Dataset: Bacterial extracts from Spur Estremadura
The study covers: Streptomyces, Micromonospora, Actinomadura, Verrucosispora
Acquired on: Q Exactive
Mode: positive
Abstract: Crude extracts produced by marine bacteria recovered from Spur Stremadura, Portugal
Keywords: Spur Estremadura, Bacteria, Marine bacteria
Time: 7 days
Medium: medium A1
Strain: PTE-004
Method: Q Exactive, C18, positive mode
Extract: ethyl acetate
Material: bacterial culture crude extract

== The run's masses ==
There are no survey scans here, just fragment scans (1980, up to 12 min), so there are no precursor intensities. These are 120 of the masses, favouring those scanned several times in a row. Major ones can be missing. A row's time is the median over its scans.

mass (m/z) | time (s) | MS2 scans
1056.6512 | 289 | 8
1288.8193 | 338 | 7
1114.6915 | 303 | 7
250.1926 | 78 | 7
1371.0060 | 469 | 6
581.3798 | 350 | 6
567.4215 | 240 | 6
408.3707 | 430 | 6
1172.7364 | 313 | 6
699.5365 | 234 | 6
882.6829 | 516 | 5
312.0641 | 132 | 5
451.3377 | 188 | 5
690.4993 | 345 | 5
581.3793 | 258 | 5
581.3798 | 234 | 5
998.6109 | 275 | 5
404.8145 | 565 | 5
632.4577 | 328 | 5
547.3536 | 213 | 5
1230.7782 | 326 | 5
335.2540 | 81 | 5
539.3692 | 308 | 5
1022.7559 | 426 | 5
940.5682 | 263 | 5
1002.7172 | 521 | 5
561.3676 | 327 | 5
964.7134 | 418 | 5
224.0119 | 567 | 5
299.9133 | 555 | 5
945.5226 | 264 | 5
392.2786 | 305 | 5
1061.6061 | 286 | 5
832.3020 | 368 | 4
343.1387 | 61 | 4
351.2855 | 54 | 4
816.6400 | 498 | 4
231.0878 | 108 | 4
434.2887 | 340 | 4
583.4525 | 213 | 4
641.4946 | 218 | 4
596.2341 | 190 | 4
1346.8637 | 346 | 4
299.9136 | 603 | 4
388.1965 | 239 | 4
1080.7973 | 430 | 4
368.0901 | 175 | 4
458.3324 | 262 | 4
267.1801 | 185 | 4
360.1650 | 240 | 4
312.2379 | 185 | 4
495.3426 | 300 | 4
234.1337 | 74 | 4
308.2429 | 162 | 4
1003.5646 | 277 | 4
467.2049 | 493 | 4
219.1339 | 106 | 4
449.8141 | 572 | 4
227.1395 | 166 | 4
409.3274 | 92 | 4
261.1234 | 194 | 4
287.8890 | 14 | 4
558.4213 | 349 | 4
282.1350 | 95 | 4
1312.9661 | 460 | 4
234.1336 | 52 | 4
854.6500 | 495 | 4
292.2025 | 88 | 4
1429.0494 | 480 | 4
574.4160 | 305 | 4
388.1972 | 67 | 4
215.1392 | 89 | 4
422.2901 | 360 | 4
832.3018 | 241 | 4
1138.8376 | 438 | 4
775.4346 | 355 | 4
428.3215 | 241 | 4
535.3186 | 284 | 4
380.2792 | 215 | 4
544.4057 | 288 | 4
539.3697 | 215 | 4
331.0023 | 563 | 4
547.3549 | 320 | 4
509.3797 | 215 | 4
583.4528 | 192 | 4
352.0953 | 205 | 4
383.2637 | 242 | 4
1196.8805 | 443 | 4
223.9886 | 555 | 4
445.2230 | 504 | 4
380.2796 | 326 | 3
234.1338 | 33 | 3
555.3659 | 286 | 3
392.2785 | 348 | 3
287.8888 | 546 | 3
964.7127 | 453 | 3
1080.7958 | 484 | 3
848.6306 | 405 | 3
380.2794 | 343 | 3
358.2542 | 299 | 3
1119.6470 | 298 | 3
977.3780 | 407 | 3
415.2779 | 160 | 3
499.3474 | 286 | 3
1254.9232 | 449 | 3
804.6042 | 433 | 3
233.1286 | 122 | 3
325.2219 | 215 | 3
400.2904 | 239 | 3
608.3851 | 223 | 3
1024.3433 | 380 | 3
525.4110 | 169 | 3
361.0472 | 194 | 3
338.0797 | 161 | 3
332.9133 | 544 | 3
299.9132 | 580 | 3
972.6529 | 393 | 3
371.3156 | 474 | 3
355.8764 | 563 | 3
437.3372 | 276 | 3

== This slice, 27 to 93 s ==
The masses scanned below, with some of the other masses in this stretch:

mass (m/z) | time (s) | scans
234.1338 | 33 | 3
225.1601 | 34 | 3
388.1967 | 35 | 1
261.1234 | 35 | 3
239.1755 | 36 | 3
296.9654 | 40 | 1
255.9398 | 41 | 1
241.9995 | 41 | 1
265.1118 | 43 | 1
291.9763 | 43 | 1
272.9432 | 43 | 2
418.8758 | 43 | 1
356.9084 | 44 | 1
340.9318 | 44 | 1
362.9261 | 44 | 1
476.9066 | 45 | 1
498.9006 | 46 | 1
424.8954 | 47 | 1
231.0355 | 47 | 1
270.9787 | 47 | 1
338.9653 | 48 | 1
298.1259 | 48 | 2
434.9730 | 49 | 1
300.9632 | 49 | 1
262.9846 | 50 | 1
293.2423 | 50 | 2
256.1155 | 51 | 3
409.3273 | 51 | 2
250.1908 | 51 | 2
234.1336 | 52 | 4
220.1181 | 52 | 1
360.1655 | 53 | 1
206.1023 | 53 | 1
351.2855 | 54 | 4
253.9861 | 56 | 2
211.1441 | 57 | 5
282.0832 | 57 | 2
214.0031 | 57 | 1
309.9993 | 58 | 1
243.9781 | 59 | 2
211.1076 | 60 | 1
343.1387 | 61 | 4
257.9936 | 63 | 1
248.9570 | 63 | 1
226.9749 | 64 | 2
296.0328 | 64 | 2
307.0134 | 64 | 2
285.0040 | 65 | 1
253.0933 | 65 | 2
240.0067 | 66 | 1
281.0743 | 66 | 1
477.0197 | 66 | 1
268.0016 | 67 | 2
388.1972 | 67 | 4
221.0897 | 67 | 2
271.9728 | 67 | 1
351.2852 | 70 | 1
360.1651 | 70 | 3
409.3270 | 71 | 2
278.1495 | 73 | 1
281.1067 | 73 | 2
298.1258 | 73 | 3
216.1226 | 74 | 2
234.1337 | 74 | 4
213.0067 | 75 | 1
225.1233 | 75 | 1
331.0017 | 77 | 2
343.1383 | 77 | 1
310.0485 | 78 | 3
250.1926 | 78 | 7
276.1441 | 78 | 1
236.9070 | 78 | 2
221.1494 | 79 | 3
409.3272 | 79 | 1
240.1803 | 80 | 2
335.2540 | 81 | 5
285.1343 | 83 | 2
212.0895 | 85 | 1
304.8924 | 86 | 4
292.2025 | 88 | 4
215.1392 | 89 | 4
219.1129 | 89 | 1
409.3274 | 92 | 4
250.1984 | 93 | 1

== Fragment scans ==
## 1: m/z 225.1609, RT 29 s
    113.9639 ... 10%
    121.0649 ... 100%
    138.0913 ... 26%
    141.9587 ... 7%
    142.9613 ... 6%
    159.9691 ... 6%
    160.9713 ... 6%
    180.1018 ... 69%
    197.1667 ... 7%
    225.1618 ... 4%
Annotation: Composition C12H21N2O2+; not identified further. (p = 1.00).
Structure candidates for C12H17NO2 [M+NH4]+, most likely first: C4 0 N-Acyl Tyramine, CCCC(=O)NCCc1ccc(O)cc1 (13%) | something else (87%)
Peaks: 121.0649 = C8H9O+ (loss of C4H12N2O) | 138.0913 = C8H12NO+ (loss of C4H9NO) | 180.1018 = C10H14NO2+ (loss of C2H7N) | 225.1618 = C12H21N2O2+ (precursor)

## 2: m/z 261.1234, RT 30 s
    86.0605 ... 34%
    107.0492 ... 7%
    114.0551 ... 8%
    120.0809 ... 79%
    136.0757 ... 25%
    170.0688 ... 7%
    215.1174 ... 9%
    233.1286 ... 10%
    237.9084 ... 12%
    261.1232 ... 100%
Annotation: Likely formula C14H16N2O3 ([M+H]+, ion C14H17N2O3+). (p = 0.98).
Structure candidates for C14H16N2O3 [M+H]+, most likely first: cyclo(-L-Phe-D-6-Hyp), O=C1C(Cc2ccccc2)N=C(O)C2(O)CCCN12 (19%) | cyclo(Phe-4-Hyp), O=C1C(Cc2ccccc2)N=C(O)C2CC(O)CN12 (19%) | 3S-hydroxylcyclo(S-Pro-S-Phe), O=C1NC(Cc2ccccc2)C(=O)N2C(O)CCC12 (3%) | something else (59%)
Peaks: 86.0605 = C4H8NO+ (loss of C10H9NO2) | 107.0492 = C7H7O+ (loss of C7H10N2O2) | 114.0551 = C5H8NO2+ (loss of C9H9NO) | 120.0809 = C8H10N+ (loss of C6H7NO3) | 136.0757 = C8H10NO+ (loss of C6H7NO2) | 215.1174 = C13H15N2O+ (loss of CH2O2) | 233.1286 = C13H17N2O2+ (loss of CO) | 261.1232 = C14H17N2O3+ (precursor)

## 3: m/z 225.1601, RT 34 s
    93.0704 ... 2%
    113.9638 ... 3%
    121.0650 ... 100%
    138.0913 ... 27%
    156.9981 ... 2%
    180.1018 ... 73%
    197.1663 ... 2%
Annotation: Composition C12H21N2O2+; not identified further. (p = 1.00).
Peaks: 121.0650 = C8H9O+ (loss of C4H12N2O) | 138.0913 = C8H12NO+ (loss of C4H9NO) | 180.1018 = C10H14NO2+ (loss of C2H7N)

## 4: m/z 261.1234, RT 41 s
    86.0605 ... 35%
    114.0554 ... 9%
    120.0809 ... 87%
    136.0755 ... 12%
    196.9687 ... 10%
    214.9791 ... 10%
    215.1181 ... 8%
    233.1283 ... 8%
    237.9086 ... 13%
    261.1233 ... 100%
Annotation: Composition C14H17N2O3+; not identified further. (p = 1.00).
Peaks: 86.0605 = C4H8NO+ (loss of C10H9NO2) | 114.0554 = C5H8NO2+ (loss of C9H9NO) | 120.0809 = C8H10N+ (loss of C6H7NO3) | 136.0755 = C8H10NO+ (loss of C6H7NO2) | 215.1181 = C13H15N2O+ (loss of CH2O2) | 233.1283 = C13H17N2O2+ (loss of CO) | 261.1233 = C14H17N2O3+ (precursor)

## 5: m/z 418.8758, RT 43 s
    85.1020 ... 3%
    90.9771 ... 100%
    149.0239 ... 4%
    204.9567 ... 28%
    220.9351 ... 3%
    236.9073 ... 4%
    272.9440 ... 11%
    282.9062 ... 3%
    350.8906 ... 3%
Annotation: Likely inorganic or metal-containing ion. (p = 0.80)

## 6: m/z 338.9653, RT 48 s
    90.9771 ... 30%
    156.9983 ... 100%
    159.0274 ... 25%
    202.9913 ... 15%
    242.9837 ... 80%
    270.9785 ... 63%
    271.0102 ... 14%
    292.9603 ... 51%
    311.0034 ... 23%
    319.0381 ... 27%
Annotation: Precursor loses CH2O2 to 292.9603.

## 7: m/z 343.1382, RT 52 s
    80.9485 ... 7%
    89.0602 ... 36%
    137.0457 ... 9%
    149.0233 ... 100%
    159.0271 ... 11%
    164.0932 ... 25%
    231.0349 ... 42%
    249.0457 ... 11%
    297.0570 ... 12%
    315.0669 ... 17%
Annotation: Likely formula C16H22O8 ([M+H]+, ion C16H23O8+). (p = 0.93). Class: Benzene and substituted derivatives.
Structure candidates for C16H22O8 [M+H]+, most likely first: bis[2-(2-hydroxyethoxy)ethyl] benzene-1,2-dicarboxylate, O=C(OCCOCCO)c1ccccc1C(=O)OCCOCCO (36%) | something else (64%)
Peaks: 89.0602 = C4H9O2+ | 137.0457 = C4H9O5+ | 149.0233 = C8H5O3+ (loss of C8H18O5)

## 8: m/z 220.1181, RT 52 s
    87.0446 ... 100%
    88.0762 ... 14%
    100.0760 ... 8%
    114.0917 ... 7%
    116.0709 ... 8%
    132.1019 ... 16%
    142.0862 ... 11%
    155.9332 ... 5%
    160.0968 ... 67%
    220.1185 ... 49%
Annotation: Likely formula C9H17NO5 ([M+H]+, ion C9H18NO5+). (p = 0.95).
Peaks: 87.0446 = C4H7O2+ (loss of C5H11NO3) | 88.0762 = C4H10NO+ (loss of C5H8O4) | 100.0760 = C5H10NO+ (loss of C4H8O4) | 114.0917 = C6H12NO+ (loss of C3H6O4) | 116.0709 = C5H10NO2+ (loss of C4H8O3) | 132.1019 = C6H14NO2+ (loss of C3H4O3) | 142.0862 = C7H12NO2+ (loss of C2H6O3) | 160.0968 = C7H14NO3+ (loss of C2H4O2) | 220.1185 = C9H18NO5+ (precursor)

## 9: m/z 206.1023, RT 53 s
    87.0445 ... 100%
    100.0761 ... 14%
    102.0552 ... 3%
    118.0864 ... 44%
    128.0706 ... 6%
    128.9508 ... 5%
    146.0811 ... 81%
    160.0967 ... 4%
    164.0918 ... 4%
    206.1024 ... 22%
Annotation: Likely formula C8H15NO5 ([M+H]+, ion C8H16NO5+). (p = 0.95).
Peaks: 87.0445 = C4H7O2+ (loss of C4H9NO3) | 100.0761 = C5H10NO+ (loss of C3H6O4) | 118.0864 = C5H12NO2+ (loss of C3H4O3) | 128.0706 = C6H10NO2+ (loss of C2H6O3) | 146.0811 = C6H12NO3+ (loss of C2H4O2) | 206.1024 = C8H16NO5+ (precursor)

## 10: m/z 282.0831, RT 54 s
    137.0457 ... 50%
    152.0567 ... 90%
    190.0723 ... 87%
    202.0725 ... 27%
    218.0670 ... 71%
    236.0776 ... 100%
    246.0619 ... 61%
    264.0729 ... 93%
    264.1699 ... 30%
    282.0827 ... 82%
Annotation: Likely formula C10H11N5O5 ([M+H]+, ion C10H12N5O5+). (p = 0.96).
Structure candidates for C10H11N5O5 [M+H]+, most likely first: 2-[(6-oxo-1,7-dihydropurin-2-yl)amino]pentanedioic acid, O=C(O)CCC(Nc1nc2nc[nH]c2c(=O)[nH]1)C(=O)O (44%) | Nc1nc2c(nc3n2C2OC(C3O)C(O)C2O)c(=O)[nH]1 (13%) | something else (43%)
Peaks: 218.0670 = C9H8N5O2+ (loss of CH2O2 + H2O) | 236.0776 = C9H10N5O3+ (loss of CH2O2) | 246.0619 = C10H8N5O3+ (loss of 2 H2O) | 264.0729 = C10H10N5O4+ (loss of H2O) | 282.0827 = C10H12N5O5+ (precursor)

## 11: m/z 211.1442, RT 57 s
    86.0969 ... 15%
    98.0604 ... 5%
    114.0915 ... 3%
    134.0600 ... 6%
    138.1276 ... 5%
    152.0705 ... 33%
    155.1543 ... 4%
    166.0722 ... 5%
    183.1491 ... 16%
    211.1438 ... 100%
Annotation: Composition C11H19N2O2+; not identified further. (p = 1.00).
Peaks: 86.0969 = C5H12N+ (loss of C6H7NO2) | 98.0604 = C5H8NO+ (loss of C6H11NO) | 114.0915 = C6H12NO+ (loss of C5H7NO) | 134.0600 = C8H8NO+ | 138.1276 = C9H16N+ (loss of C2H3NO2) | 152.0705 = C8H10NO2+ (loss of C3H9N) | 155.1543 = C9H19N2+ (loss of C2O2) | 183.1491 = C10H19N2O+ (loss of CO) | 211.1438 = C11H19N2O2+ (precursor)

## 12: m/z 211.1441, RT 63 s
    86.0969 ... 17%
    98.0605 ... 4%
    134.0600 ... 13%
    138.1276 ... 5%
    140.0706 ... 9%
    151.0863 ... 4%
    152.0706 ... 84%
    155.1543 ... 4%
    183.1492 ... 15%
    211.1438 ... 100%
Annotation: Composition C11H19N2O2+; not identified further. (p = 1.00).
Peaks: 86.0969 = C5H12N+ (loss of C6H7NO2) | 98.0605 = C5H8NO+ (loss of C6H11NO) | 134.0600 = C8H8NO+ | 138.1276 = C9H16N+ (loss of C2H3NO2) | 140.0706 = C7H10NO2+ (loss of C4H9N) | 151.0863 = C8H11N2O+ (loss of C3H8O) | 152.0706 = C8H10NO2+ (loss of C3H9N) | 155.1543 = C9H19N2+ (loss of C2O2) | 183.1492 = C10H19N2O+ (loss of CO) | 211.1438 = C11H19N2O2+ (precursor)

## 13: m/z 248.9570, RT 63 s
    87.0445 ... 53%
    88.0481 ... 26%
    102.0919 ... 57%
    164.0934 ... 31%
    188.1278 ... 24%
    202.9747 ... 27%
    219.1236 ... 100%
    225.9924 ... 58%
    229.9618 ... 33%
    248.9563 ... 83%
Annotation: No annotation.

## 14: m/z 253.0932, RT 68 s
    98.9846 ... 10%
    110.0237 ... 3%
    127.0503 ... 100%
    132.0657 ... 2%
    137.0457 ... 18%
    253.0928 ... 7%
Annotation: Composition C10H13N4O4+; not identified further. (p = 1.00).
Peaks: 127.0503 = C5H7N2O2+ (loss of C5H6N2O2) | 137.0457 = C5H5N4O+ (loss of C5H8O3) | 253.0928 = C10H13N4O4+ (precursor)

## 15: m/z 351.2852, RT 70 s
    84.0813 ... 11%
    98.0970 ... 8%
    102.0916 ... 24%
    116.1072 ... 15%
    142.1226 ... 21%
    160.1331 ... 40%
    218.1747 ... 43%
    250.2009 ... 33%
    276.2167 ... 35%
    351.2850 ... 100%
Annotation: Likely formula C17H38N2O5 ([M+H]+, ion C17H39N2O5+). (p = 0.97).
Peaks: 84.0813 = C5H10N+ | 98.0970 = C6H12N+ | 102.0916 = C5H12NO+ | 116.1072 = C6H14NO+ | 142.1226 = C8H16NO+ | 160.1331 = C8H18NO2+ (loss of C9H21NO3) | 218.1747 = C11H24NO3+ (loss of C6H15NO2) | 250.2009 = C12H28NO4+ (loss of C5H11NO) | 276.2167 = C14H30NO4+ (loss of C3H9NO) | 351.2850 = C17H39N2O5+ (precursor)

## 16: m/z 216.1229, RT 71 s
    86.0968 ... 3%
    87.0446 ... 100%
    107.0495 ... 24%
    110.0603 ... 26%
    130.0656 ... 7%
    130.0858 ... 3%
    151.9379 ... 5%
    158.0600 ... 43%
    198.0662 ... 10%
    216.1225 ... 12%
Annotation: Composition C10H18NO4+; not identified further. (p = 0.99).
Peaks: 87.0446 = C4H7O2+ (loss of C6H11NO2) | 107.0495 = C7H7O+ | 110.0603 = C6H8NO+ (loss of C4H10O3) | 130.0656 = C9H8N+ | 216.1225 = C10H18NO4+ (precursor)

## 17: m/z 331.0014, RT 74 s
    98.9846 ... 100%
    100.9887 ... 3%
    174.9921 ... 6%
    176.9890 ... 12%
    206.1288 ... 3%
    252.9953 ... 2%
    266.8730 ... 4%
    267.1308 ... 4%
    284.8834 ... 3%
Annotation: Likely inorganic or metal-containing ion. (p = 0.80)

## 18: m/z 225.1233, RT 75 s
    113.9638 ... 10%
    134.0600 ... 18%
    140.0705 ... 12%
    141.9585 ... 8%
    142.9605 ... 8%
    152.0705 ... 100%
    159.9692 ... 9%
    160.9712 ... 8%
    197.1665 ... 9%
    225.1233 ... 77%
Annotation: Ion formula probably C11H17N2O3+. The call may need more than this one scan. (p = 0.81).
Structure candidates for C11H16N2O3 [M+H]+, most likely first: CCC(=O)NCc1c(CO)cnc(C)c1O (17%) | something else (83%)
Peaks: 134.0600 = C8H8NO+ (loss of C3H9NO2) | 140.0705 = C7H10NO2+ (loss of C4H7NO) | 152.0705 = C8H10NO2+ (loss of C3H7NO) | 225.1233 = C11H17N2O3+ (precursor)

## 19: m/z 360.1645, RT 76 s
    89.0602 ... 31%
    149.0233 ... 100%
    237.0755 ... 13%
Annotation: [M+NH4]+ of C16H22O8; a weak lead is bis[2-(2-hydroxyethoxy)ethyl] benzene-1,2-dicarboxylate, O=C(OCCOCCO)c1ccccc1C(=O)OCCOCCO or something close to it. (p = 0.52).
Structure candidates for C16H22O8 [M+NH4]+, most likely first: bis[2-(2-hydroxyethoxy)ethyl] benzene-1,2-dicarboxylate, O=C(OCCOCCO)c1ccccc1C(=O)OCCOCCO (27%) | something else (73%)
Peaks: 89.0602 = C4H9O2+ | 149.0233 = C8H5O3+

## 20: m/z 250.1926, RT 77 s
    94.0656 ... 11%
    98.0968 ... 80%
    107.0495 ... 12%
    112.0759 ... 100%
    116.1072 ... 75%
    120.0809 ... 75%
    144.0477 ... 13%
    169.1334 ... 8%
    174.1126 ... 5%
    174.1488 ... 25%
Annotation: By mass alone: 120.0809 C8H10N+, 98.0968 C6H12N+, 94.0656 C6H8N+. Often a marker: 120.0809 (phenylalanine immonium); isomers are possible.

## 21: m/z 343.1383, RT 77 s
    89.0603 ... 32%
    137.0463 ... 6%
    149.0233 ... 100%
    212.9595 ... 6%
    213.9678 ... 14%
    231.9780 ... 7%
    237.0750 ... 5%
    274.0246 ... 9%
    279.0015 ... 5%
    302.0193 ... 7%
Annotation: Likely formula C16H22O8 ([M+H]+, ion C16H23O8+). (p = 0.90).
Structure candidates for C16H22O8 [M+H]+, most likely first: bis[2-(2-hydroxyethoxy)ethyl] benzene-1,2-dicarboxylate, O=C(OCCOCCO)c1ccccc1C(=O)OCCOCCO (51%) | something else (49%)
Peaks: 89.0603 = C4H9O2+ | 149.0233 = C8H5O3+ (loss of C8H18O5) | 237.0750 = C12H13O5+ (loss of C4H10O3)

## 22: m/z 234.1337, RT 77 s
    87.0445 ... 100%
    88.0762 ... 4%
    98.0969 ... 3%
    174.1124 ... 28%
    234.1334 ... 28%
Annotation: Tentatively 2-[2-acetyloxyethyl(2-hydroxyethyl)amino]ethyl acetate, CC(=O)OCCN(CCO)CCOC(C)=O (C10H19NO5, [M+H]+). (p = 0.64).
Structure candidates for C10H19NO5 [M+H]+, most likely first: 2-[2-acetyloxyethyl(2-hydroxyethyl)amino]ethyl acetate, CC(=O)OCCN(CCO)CCOC(C)=O (64%) | something else (36%)
Peaks: 87.0445 = C4H7O2+ (loss of C6H13NO3) | 174.1124 = C8H16NO3+ (loss of C2H4O2) | 234.1334 = C10H20NO5+ (precursor)

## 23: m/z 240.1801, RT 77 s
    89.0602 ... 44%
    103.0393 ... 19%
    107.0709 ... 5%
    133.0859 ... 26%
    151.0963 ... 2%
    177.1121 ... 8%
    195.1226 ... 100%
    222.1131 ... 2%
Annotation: [M+NH4]+ of C10H22O5, probably 3,6,9,12-Tetraoxatetradecan-1-ol, CCOCCOCCOCCOCCO. (p = 0.72). Class: Organooxygen compounds.
Structure candidates for C10H22O5 [M+NH4]+, most likely first: 3,6,9,12-Tetraoxatetradecan-1-ol, CCOCCOCCOCCOCCO (72%) | something else (28%)
Peaks: 89.0602 = C4H9O2+ | 103.0393 = C4H7O3+ | 107.0709 = C4H11O3+ (loss of C6H15NO2) | 177.1121 = C8H17O4+ | 195.1226 = C8H19O5+ (loss of C2H7N)

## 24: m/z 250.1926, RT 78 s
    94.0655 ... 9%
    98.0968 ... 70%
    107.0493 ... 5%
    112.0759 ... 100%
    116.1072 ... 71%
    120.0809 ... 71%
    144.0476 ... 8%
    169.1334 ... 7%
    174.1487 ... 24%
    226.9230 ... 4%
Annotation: By mass alone: 120.0809 C8H10N+, 98.0968 C6H12N+, 94.0655 C6H8N+. Often a marker: 120.0809 (phenylalanine immonium); isomers are possible.

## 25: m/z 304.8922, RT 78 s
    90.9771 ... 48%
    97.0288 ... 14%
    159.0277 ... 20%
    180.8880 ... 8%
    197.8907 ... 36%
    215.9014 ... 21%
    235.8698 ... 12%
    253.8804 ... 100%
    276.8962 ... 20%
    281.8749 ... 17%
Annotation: Likely inorganic or metal-containing ion. (p = 0.80)

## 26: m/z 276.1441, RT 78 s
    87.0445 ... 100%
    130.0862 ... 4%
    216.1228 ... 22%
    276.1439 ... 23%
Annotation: [M+H]+ of C12H21NO6, probably 2-[bis(2-acetyloxyethyl)amino]ethyl acetate, CC(=O)OCCN(CCOC(C)=O)CCOC(C)=O. (p = 0.76).
Structure candidates for C12H21NO6 [M+H]+, most likely first: 2-[bis(2-acetyloxyethyl)amino]ethyl acetate, CC(=O)OCCN(CCOC(C)=O)CCOC(C)=O (76%) | something else (24%)
Peaks: 87.0445 = C4H7O2+ (loss of C8H15NO4) | 216.1228 = C10H18NO4+ (loss of C2H4O2) | 276.1439 = C12H22NO6+ (precursor)

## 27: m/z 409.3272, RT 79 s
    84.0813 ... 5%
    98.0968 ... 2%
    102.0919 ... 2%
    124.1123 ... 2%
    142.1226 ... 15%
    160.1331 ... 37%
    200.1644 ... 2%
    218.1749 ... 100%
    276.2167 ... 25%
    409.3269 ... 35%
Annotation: Likely formula C20H44N2O6 ([M+H]+, ion C20H45N2O6+). (p = 0.83).
Structure candidates for C20H44N2O6 [M+H]+, most likely first: CC(O)COC(C)CN(CCN(CC(C)O)CC(C)OCC(C)O)CC(C)O (in silico) (10%) | something else (90%)
Peaks: 84.0813 = C5H10N+ | 142.1226 = C8H16NO+ | 160.1331 = C8H18NO2+ | 218.1749 = C11H24NO3+ (loss of C9H21NO3) | 276.2167 = C14H30NO4+ (loss of C6H15NO2) | 409.3269 = C20H45N2O6+ (precursor)

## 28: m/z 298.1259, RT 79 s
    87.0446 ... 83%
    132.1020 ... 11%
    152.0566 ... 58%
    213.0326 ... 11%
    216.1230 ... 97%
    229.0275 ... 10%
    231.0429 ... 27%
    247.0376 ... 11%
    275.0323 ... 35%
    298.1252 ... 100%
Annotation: [M+Na]+ of C12H21NO6, probably 2-[bis(2-acetyloxyethyl)amino]ethyl acetate, CC(=O)OCCN(CCOC(C)=O)CCOC(C)=O. (p = 0.74).
Structure candidates for C12H21NO6 [M+Na]+, most likely first: 2-[bis(2-acetyloxyethyl)amino]ethyl acetate, CC(=O)OCCN(CCOC(C)=O)CCOC(C)=O (74%) | something else (26%)
Peaks: 87.0446 = C4H7O2+ | 132.1020 = C6H14NO2+ (loss of C6H7NaO4) | 152.0566 = C4H10NO5+ (loss of C8H11NaO) | 216.1230 = C10H18NO4+ (loss of C2H3NaO2) | 298.1252 = C12H21NNaO6+ (precursor)

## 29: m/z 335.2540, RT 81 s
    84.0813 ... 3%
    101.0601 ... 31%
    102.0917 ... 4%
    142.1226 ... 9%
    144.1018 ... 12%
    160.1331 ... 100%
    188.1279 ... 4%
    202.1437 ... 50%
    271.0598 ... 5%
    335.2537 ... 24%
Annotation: Likely formula C16H34N2O5 ([M+H]+, ion C16H35N2O5+). (p = 0.86).
Structure candidates for C16H34N2O5 [M+H]+, most likely first: CC(=O)OC(C)CN(CCN(CC(C)O)CC(C)O)CC(C)O (in silico) (15%) | something else (85%)
Peaks: 101.0601 = C5H9O2+ | 142.1226 = C8H16NO+ (loss of C8H19NO4) | 144.1018 = C7H14NO2+ (loss of C9H21NO3) | 160.1331 = C8H18NO2+ (loss of C8H17NO3) | 188.1279 = C9H18NO3+ (loss of C7H17NO2) | 202.1437 = C10H20NO3+ (loss of C6H15NO2) | 335.2537 = C16H35N2O5+ (precursor)

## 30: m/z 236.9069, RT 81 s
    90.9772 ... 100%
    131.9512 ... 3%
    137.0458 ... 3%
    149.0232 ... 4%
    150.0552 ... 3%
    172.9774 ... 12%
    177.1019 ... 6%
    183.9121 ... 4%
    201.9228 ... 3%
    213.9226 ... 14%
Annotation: Likely inorganic or metal-containing ion. (p = 0.80)

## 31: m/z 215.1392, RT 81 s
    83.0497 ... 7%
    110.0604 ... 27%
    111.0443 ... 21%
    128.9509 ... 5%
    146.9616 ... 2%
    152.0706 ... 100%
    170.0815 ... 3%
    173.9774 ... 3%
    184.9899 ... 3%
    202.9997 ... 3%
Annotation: Composition C10H19N2O3+; not identified further. (p = 0.99).
Peaks: 83.0497 = C5H7O+ (loss of C5H12N2O2) | 110.0604 = C6H8NO+ (loss of C4H11NO2) | 111.0443 = C6H7O2+ (loss of C4H12N2O) | 152.0706 = C8H10NO2+

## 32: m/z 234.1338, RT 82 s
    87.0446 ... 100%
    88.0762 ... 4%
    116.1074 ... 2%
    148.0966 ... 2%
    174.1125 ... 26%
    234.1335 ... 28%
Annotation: Tentatively 2-[2-acetyloxyethyl(2-hydroxyethyl)amino]ethyl acetate, CC(=O)OCCN(CCO)CCOC(C)=O (C10H19NO5, [M+H]+). (p = 0.64).
Structure candidates for C10H19NO5 [M+H]+, most likely first: 2-[2-acetyloxyethyl(2-hydroxyethyl)amino]ethyl acetate, CC(=O)OCCN(CCO)CCOC(C)=O (64%) | something else (36%)
Peaks: 87.0446 = C4H7O2+ (loss of C6H13NO3) | 174.1125 = C8H16NO3+ (loss of C2H4O2) | 234.1335 = C10H20NO5+ (precursor)

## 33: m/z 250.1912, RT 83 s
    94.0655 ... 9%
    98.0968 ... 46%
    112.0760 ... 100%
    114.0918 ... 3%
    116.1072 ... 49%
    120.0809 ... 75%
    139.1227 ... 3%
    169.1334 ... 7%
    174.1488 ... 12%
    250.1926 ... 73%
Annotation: Composition C14H24N3O+; not identified further. A better scan would help confirm this. (p = 0.93).
Peaks: 94.0655 = C6H8N+ (loss of C8H16N2O) | 98.0968 = C6H12N+ (loss of C8H12N2O) | 112.0760 = C6H10NO+ (loss of C8H14N2) | 116.1072 = C6H14NO+ (loss of C8H10N2) | 120.0809 = C8H10N+ (loss of C6H14N2O) | 169.1334 = C9H17N2O+ (loss of C5H7N) | 250.1926 = C14H24N3O+ (precursor)

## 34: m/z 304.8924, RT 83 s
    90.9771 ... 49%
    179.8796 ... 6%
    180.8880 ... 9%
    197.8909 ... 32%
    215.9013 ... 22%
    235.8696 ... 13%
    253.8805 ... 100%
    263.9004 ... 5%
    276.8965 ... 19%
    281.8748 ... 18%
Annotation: Likely inorganic or metal-containing ion. (p = 0.80)

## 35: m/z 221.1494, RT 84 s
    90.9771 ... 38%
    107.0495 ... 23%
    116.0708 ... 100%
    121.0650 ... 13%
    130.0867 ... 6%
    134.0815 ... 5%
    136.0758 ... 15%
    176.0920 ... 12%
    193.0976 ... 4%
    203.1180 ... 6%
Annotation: Ion formula probably C9H21N2O4+. (p = 0.68).
Peaks: 107.0495 = C7H7O+ | 116.0708 = C5H10NO2+ (loss of C4H11NO2) | 121.0650 = C8H9O+ | 130.0867 = C6H12NO2+ (loss of C3H9NO2) | 134.0815 = C5H12NO3+ (loss of C4H9NO) | 136.0758 = C8H10NO+ | 176.0920 = C7H14NO4+ (loss of C2H7N)

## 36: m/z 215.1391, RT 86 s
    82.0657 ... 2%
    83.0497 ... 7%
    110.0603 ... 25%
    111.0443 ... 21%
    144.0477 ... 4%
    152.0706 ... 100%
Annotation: Composition C10H19N2O3+; not identified further. (p = 0.99).
Peaks: 83.0497 = C5H7O+ (loss of C5H12N2O2) | 110.0603 = C6H8NO+ (loss of C4H11NO2) | 111.0443 = C6H7O2+ (loss of C4H12N2O) | 152.0706 = C8H10NO2+

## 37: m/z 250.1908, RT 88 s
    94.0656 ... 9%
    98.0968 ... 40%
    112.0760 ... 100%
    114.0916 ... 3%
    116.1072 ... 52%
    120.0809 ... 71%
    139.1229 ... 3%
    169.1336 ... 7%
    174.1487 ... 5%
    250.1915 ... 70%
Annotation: Composition C14H24N3O+; not identified further. (p = 0.96).
Peaks: 94.0656 = C6H8N+ (loss of C8H16N2O) | 98.0968 = C6H12N+ (loss of C8H12N2O) | 112.0760 = C6H10NO+ (loss of C8H14N2) | 116.1072 = C6H14NO+ (loss of C8H10N2) | 120.0809 = C8H10N+ (loss of C6H14N2O) | 169.1336 = C9H17N2O+ (loss of C5H7N) | 250.1915 = C14H24N3O+ (precursor)

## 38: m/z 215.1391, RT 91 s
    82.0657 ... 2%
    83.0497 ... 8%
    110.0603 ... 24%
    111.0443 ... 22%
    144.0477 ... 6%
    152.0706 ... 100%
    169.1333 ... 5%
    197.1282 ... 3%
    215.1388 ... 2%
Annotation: Composition C10H19N2O3+; not identified further. (p = 0.99).
Peaks: 83.0497 = C5H7O+ (loss of C5H12N2O2) | 110.0603 = C6H8NO+ (loss of C4H11NO2) | 111.0443 = C6H7O2+ (loss of C4H12N2O) | 152.0706 = C8H10NO2+ | 169.1333 = C9H17N2O+ (loss of CH2O2) | 215.1388 = C10H19N2O3+ (precursor)

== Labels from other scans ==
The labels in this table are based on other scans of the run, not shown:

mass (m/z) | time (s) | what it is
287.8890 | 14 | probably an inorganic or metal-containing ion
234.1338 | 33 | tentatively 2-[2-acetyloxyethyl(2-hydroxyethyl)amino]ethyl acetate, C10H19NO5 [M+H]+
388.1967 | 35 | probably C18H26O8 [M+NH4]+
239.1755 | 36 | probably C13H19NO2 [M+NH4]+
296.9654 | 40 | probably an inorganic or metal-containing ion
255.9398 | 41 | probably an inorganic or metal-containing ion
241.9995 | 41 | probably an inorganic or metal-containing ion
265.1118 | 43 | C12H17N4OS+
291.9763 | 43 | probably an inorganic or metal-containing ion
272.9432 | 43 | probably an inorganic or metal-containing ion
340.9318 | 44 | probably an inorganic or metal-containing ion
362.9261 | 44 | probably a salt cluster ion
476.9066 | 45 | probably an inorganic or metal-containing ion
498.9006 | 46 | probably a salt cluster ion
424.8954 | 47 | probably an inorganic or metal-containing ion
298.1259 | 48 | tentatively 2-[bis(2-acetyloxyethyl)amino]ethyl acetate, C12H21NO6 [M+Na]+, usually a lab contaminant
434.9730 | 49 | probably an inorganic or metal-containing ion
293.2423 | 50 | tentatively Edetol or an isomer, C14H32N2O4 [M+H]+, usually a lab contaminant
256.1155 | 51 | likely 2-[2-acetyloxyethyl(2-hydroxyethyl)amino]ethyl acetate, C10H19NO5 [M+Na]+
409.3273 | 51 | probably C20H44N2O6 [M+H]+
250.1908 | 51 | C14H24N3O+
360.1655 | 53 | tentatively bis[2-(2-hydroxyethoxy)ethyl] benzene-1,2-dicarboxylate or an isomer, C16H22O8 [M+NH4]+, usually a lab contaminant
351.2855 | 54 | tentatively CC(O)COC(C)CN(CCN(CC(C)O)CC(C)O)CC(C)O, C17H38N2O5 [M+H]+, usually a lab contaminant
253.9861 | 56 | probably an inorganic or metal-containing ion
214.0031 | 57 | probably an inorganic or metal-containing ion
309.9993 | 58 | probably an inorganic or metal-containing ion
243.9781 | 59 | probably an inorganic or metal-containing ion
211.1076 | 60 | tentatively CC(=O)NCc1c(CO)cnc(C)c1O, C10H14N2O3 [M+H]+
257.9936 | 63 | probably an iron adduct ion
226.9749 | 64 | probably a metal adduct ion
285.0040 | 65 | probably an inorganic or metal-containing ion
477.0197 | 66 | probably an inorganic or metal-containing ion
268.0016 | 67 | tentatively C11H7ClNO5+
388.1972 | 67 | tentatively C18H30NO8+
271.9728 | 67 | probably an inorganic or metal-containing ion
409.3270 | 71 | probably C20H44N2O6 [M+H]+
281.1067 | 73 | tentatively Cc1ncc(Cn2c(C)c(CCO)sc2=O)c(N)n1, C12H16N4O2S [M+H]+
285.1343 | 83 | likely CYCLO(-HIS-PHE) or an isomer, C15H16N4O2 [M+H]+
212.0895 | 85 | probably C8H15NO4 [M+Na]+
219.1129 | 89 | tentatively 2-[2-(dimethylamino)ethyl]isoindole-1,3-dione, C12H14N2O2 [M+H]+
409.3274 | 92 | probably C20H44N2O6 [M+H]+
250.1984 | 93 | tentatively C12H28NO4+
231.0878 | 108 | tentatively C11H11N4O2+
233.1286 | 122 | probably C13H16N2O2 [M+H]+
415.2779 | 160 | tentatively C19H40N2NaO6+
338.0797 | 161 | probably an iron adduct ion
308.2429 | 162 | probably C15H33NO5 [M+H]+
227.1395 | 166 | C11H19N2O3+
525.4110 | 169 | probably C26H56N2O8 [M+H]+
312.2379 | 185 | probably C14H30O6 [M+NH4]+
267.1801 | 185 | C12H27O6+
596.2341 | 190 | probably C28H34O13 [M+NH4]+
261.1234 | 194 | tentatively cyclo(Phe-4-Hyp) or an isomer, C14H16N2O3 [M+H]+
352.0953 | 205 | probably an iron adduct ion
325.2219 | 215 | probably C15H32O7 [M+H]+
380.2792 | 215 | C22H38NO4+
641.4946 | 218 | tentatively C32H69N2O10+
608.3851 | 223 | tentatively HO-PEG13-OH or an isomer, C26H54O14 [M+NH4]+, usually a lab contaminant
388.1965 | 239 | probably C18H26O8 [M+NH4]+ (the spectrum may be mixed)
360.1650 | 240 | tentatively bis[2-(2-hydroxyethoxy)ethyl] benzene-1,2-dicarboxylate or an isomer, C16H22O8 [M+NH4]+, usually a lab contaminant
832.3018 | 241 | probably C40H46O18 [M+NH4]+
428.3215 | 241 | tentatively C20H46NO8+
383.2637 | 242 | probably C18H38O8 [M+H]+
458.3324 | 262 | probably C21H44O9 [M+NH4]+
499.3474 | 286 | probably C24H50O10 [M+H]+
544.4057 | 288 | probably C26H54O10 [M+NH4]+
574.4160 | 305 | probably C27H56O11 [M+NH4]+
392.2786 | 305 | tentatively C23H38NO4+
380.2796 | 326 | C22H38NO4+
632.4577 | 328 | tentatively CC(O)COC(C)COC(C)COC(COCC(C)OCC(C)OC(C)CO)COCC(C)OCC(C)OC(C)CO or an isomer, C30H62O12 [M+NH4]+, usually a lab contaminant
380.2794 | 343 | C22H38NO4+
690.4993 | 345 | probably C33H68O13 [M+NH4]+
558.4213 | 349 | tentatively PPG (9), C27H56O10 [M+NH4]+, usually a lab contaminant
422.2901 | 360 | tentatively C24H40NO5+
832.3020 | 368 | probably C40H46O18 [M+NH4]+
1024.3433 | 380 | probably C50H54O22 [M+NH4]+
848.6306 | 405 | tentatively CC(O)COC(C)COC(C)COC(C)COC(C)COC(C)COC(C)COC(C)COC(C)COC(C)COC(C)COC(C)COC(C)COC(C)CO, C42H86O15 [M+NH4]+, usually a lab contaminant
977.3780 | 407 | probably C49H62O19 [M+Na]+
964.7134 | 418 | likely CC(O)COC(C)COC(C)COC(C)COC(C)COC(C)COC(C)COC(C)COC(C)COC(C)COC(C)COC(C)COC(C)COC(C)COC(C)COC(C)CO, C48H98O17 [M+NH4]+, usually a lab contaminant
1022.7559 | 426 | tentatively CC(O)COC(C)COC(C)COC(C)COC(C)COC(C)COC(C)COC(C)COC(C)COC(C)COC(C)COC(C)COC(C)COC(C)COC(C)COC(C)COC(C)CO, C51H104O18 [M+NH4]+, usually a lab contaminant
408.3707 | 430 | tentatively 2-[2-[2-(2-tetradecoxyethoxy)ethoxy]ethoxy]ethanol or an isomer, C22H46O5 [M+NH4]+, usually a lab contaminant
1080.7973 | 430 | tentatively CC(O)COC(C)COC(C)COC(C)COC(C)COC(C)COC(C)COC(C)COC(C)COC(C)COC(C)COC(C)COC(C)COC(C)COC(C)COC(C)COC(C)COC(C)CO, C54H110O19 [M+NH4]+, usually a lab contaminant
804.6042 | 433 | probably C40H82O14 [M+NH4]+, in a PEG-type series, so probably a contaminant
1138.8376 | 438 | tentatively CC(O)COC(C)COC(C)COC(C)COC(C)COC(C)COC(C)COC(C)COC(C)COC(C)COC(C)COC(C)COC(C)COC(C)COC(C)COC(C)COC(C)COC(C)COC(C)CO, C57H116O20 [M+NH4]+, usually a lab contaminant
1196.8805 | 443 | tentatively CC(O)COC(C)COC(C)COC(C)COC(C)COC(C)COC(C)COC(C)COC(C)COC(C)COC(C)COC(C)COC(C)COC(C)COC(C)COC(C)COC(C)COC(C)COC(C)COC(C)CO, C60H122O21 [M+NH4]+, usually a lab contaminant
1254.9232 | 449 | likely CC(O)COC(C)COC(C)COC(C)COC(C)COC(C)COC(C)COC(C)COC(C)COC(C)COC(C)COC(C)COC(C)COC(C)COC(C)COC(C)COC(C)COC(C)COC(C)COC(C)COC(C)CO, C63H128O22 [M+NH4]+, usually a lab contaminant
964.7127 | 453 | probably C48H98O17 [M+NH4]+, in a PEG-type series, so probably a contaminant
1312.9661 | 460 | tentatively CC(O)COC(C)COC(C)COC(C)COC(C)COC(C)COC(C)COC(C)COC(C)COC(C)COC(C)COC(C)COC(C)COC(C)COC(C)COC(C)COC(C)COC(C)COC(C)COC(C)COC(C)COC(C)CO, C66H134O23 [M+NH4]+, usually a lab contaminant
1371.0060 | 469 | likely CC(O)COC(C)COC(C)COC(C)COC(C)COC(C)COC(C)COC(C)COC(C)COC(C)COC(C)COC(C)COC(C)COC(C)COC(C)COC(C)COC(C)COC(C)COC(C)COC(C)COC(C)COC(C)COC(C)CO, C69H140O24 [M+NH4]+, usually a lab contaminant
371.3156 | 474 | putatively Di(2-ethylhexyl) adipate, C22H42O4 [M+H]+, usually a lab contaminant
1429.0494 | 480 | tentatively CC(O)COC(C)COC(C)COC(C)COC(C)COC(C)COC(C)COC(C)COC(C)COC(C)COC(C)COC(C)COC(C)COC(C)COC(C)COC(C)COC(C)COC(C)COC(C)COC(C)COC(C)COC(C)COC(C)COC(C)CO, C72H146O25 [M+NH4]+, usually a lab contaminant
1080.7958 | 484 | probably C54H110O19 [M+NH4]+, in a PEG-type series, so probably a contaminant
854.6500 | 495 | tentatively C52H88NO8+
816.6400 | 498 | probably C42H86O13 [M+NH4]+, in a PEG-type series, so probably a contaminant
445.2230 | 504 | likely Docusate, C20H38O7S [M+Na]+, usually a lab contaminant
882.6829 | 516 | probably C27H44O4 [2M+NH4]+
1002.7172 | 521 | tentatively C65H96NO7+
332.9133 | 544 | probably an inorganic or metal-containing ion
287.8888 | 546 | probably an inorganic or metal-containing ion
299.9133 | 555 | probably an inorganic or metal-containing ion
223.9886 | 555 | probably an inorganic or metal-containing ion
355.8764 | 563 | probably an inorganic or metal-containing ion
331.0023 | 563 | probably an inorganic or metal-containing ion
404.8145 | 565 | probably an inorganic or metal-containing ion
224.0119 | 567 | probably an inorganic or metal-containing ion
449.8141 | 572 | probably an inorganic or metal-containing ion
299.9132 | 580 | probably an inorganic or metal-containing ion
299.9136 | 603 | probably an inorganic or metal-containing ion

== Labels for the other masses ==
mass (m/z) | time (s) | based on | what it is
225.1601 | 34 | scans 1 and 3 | C12H21N2O2+
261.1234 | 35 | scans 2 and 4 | probably C14H16N2O3 [M+H]+
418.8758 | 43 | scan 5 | probably an inorganic or metal-containing ion
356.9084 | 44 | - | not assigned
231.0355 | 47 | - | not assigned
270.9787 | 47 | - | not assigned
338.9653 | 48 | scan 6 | not assigned
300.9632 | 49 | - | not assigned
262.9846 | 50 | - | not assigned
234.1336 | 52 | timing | probably [M+H]+ of the molecule that gives 256.1155 (C10H19NO5)
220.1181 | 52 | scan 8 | probably C9H17NO5 [M+H]+
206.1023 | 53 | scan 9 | probably C8H15NO5 [M+H]+
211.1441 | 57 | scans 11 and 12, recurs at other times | C11H19N2O2+ (perhaps background, or a peak's tail)
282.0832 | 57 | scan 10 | probably C10H11N5O5 [M+H]+
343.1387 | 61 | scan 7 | probably C16H22O8 [M+H]+
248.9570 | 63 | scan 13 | not assigned
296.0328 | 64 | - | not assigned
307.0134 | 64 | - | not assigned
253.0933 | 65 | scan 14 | C10H13N4O4+
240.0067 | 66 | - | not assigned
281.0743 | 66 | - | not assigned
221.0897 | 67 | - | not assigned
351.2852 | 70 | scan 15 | probably C17H38N2O5 [M+H]+
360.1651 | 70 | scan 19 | tentatively bis[2-(2-hydroxyethoxy)ethyl] benzene-1,2-dicarboxylate or an isomer, C16H22O8 [M+NH4]+, usually a lab contaminant
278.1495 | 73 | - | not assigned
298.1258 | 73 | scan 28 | likely 2-[bis(2-acetyloxyethyl)amino]ethyl acetate, C12H21NO6 [M+Na]+, usually a lab contaminant
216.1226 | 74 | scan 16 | C10H18NO4+
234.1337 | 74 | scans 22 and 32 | tentatively 2-[2-acetyloxyethyl(2-hydroxyethyl)amino]ethyl acetate, C10H19NO5 [M+H]+
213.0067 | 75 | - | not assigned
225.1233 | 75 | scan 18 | tentatively C11H17N2O3+
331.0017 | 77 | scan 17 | probably an inorganic or metal-containing ion
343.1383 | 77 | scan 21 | probably C16H22O8 [M+H]+
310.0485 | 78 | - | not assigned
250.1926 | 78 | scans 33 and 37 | probably C14H24N3O+
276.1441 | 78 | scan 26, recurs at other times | likely 2-[bis(2-acetyloxyethyl)amino]ethyl acetate, C12H21NO6 [M+H]+, usually a lab contaminant (perhaps background, or a peak's tail)
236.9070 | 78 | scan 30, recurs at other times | probably an inorganic or metal-containing ion (perhaps background, or a peak's tail)
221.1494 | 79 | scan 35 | tentatively C9H21N2O4+
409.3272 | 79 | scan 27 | probably C20H44N2O6 [M+H]+
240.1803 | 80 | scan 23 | likely 3,6,9,12-Tetraoxatetradecan-1-ol, C10H22O5 [M+NH4]+, usually a lab contaminant
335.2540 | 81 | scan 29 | probably C16H34N2O5 [M+H]+
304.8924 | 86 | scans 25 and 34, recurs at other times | probably an inorganic or metal-containing ion (perhaps background, or a peak's tail)
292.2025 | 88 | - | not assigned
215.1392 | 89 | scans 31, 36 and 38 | C10H19N2O3+
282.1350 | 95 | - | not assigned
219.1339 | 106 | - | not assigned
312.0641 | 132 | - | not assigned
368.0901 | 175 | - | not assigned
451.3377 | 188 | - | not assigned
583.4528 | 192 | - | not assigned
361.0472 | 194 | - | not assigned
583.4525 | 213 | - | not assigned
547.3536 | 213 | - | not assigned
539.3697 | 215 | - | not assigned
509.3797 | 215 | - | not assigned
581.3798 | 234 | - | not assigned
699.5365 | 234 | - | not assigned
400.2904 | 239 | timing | probably [M+NH4]+ of the molecule that gives 383.2637 (C18H38O8)
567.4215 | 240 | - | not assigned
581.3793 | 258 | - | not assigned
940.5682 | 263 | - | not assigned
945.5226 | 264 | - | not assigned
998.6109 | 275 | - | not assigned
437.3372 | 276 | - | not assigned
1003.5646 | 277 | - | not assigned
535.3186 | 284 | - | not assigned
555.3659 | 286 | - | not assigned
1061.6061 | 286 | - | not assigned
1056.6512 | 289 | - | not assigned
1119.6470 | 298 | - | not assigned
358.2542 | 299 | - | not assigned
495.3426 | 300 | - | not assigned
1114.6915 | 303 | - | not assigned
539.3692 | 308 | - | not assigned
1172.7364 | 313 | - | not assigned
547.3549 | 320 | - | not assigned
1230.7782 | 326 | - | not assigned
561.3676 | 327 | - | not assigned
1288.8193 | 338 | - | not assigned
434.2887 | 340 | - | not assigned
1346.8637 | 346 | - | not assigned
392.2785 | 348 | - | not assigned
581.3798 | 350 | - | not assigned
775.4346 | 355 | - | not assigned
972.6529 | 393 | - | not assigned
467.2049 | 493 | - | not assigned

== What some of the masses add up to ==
- At 51 s, 2 masses probably come from one molecule, likely 2-[2-acetyloxyethyl(2-hydroxyethyl)amino]ethyl acetate (C10H19NO5): 256.1155 [M+Na]+ and 234.1336 [M+H]+.
- At 242 s, 2 masses probably come from one molecule, C18H38O8: 383.2637 [M+H]+ and 400.2904 [M+NH4]+.